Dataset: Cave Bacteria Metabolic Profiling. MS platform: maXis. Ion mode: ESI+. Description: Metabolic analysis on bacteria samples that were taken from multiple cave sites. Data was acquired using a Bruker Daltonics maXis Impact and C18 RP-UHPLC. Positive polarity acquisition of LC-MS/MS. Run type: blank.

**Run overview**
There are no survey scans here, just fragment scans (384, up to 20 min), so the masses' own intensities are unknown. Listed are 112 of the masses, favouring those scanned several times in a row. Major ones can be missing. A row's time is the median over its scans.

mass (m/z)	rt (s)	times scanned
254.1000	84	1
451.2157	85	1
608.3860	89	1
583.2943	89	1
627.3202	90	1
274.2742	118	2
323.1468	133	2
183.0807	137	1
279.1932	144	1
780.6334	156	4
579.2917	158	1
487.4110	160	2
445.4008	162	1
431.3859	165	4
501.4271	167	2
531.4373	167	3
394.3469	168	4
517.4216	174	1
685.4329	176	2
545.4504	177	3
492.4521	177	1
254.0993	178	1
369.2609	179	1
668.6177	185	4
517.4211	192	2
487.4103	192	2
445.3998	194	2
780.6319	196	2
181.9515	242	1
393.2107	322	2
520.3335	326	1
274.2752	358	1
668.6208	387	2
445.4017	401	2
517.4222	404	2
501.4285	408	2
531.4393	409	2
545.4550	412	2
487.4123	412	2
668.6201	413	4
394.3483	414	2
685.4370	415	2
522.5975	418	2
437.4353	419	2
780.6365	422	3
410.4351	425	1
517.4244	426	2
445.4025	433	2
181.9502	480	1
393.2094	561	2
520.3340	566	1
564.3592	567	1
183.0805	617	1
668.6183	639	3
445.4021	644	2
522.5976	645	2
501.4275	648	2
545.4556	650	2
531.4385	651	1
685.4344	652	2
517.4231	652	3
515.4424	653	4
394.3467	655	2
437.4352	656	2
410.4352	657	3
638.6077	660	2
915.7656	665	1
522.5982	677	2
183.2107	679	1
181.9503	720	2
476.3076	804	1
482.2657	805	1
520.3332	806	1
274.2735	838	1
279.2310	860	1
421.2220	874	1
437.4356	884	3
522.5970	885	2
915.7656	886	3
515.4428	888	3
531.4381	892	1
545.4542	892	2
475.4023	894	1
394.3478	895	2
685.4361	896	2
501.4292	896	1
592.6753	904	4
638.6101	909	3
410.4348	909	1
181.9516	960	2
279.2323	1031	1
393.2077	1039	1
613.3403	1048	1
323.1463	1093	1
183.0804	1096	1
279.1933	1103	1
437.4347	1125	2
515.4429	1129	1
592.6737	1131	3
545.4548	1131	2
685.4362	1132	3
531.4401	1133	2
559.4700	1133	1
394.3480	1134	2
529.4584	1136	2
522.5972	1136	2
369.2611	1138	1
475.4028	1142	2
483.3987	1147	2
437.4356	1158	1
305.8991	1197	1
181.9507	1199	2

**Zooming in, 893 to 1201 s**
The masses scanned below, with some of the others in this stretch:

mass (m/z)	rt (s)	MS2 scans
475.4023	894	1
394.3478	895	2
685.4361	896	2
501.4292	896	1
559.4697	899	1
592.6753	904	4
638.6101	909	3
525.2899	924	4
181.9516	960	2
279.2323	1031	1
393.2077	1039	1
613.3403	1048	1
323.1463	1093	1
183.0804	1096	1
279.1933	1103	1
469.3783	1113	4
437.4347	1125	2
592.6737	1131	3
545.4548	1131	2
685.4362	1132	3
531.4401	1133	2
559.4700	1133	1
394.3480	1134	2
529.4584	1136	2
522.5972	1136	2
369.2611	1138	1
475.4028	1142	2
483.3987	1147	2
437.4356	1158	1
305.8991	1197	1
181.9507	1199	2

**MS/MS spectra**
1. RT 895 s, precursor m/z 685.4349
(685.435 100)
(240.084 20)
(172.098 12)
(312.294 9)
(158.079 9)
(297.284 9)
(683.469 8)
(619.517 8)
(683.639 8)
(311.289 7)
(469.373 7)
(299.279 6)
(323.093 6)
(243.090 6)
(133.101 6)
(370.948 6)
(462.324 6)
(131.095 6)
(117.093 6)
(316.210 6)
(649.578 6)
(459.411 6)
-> Ion formula probably C42H63NaO4P+. This ion alone may not settle the call.

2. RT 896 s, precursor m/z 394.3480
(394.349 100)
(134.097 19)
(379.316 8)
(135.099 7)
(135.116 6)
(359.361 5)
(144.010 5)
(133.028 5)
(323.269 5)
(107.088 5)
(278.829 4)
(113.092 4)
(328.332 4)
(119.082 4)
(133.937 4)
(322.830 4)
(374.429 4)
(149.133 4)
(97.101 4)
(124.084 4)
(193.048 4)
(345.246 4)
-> [M+H]+ of C28H43N; a weak lead is DODPA, CC(C)(C)CC(C)(C)c1ccc(Nc2ccc(C(C)(C)CC(C)(C)C)cc2)cc1 or something close to it.

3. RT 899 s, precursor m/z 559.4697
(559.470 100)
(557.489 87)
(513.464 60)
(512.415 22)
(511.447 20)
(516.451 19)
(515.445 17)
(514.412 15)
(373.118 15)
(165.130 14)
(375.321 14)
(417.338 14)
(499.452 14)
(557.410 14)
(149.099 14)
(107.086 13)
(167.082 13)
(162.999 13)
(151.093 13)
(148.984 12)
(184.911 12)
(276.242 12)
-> Losses from the precursor: C2H7N to 514.412, CH2O2 to 513.464, C2H4O2 to 499.452.

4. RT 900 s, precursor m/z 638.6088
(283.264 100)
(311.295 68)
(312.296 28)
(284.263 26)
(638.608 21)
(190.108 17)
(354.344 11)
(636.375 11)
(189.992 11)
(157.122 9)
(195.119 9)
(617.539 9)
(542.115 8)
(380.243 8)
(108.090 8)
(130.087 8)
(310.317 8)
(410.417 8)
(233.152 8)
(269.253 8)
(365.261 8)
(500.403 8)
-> Ion formula probably C40H80NO4+.
Assigned peaks:
  m/z 638.608 C40H80NO4+ (precursor)
  m/z 311.295 C20H39O2+
  m/z 283.264 C18H35O2+
  m/z 233.152 C15H21O2+
  m/z 190.108 C8H16NO4+
  m/z 157.122 C9H17O2+
  m/z 130.087 C6H12NO2+

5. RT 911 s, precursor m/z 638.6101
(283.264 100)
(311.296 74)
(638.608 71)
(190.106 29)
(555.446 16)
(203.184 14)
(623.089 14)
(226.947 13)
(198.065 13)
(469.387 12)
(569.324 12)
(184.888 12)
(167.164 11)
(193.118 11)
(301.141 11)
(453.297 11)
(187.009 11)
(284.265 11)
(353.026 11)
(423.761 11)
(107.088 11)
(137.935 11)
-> Ranked ion formulas (unconfirmed): C40H80NO4+ 0.29.

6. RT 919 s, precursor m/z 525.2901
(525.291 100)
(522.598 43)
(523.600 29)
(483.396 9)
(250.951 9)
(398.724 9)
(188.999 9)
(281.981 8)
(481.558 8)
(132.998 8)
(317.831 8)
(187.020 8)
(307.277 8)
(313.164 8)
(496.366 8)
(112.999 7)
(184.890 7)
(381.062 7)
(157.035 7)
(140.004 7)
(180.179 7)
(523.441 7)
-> Unknown.

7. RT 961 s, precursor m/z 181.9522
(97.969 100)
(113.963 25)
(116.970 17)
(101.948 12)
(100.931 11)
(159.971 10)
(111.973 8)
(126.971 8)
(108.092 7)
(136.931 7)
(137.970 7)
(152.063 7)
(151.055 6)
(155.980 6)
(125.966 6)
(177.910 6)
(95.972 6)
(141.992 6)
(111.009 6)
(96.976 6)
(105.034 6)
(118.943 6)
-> Likely inorganic or metal-containing ion. This scan alone may not settle the call.

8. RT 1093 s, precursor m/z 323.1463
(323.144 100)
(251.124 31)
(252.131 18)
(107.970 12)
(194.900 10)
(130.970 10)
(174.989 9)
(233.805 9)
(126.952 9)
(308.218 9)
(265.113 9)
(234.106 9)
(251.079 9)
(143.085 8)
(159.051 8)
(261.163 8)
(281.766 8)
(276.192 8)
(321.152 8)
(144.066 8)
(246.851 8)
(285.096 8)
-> Losses from the precursor: C6H12O6 to 143.085.

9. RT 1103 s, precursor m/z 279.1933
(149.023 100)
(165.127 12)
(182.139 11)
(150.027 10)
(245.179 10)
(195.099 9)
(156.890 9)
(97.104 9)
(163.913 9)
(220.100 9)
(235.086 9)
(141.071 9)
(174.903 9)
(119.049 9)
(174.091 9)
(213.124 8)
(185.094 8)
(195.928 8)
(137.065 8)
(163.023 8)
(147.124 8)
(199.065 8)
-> Low-mass fragments fit 147.124 C5H15N4O+. Ranked ion formulas (unconfirmed): C17H27O3+ 0.11.

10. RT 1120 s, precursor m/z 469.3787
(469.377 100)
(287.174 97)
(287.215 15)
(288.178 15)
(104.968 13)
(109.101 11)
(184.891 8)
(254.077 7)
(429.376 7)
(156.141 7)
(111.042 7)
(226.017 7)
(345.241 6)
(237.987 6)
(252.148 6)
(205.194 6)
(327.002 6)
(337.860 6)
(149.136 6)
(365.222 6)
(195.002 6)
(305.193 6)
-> [M+Na]+ of C26H55O3P; a weak lead is ditridecyl hydrogen phosphite, CCCCCCCCCCCCCOP(O)OCCCCCCCCCCCCC or something close to it.
Assigned peaks:
  m/z 469.377 C26H55NaO3P+ (precursor)
  m/z 287.174 C13H29NaO3P+

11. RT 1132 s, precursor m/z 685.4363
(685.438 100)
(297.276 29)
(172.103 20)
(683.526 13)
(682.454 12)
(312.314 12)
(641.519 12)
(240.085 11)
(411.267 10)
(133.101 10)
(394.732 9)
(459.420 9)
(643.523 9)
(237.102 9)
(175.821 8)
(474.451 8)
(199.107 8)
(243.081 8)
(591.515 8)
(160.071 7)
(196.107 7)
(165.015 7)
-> Ion formula probably C42H63NaO4P+. This ion alone may not settle the call.

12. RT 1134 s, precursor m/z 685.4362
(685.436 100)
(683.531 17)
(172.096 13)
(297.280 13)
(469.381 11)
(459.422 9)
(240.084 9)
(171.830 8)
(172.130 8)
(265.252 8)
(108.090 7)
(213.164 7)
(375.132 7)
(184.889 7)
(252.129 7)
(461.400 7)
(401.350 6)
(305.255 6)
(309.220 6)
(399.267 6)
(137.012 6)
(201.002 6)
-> Ion formula probably C42H63NaO4P+. This ion alone may not settle the call.

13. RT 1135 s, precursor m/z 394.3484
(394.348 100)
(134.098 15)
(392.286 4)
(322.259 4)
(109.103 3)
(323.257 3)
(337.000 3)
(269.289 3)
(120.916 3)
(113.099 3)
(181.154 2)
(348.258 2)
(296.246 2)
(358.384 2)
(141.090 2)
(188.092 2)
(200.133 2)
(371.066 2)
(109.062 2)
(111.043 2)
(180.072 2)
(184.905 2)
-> Ion formula probably C28H44N+. This scan alone may not settle the call.

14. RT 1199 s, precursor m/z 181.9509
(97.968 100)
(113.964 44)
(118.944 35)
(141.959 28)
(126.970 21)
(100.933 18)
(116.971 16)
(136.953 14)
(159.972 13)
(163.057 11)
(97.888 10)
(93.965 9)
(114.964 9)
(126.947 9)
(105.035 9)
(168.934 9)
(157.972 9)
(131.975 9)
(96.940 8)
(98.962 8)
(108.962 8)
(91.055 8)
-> Likely inorganic or metal-containing ion. This scan alone may not settle the call.

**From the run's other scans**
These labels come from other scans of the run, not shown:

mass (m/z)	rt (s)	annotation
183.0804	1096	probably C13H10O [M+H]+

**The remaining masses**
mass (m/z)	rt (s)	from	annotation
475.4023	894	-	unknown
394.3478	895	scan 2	tentatively DODPA or an isomer, C28H43N [M+H]+, usually a lab contaminant
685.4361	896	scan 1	tentatively C42H63NaO4P+
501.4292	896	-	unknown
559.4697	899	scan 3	unknown
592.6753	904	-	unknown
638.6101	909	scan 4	tentatively C40H80NO4+
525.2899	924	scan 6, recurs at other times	unknown (perhaps background, or a peak's tail)
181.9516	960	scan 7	probably an inorganic or metal-containing ion
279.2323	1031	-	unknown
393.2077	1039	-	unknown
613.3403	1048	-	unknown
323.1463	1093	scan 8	unknown
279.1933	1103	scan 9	unknown
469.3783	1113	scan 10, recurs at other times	tentatively ditridecyl hydrogen phosphite or an isomer, C26H55O3P [M+Na]+, usually a lab contaminant (perhaps background, or a peak's tail)
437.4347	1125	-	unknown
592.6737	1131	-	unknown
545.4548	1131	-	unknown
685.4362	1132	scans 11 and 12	tentatively C42H63NaO4P+
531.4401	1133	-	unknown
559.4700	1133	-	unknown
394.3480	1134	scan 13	tentatively C28H44N+
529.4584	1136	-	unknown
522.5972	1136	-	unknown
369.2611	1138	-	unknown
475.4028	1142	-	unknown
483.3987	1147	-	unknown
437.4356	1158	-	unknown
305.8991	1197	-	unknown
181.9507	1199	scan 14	probably an inorganic or metal-containing ion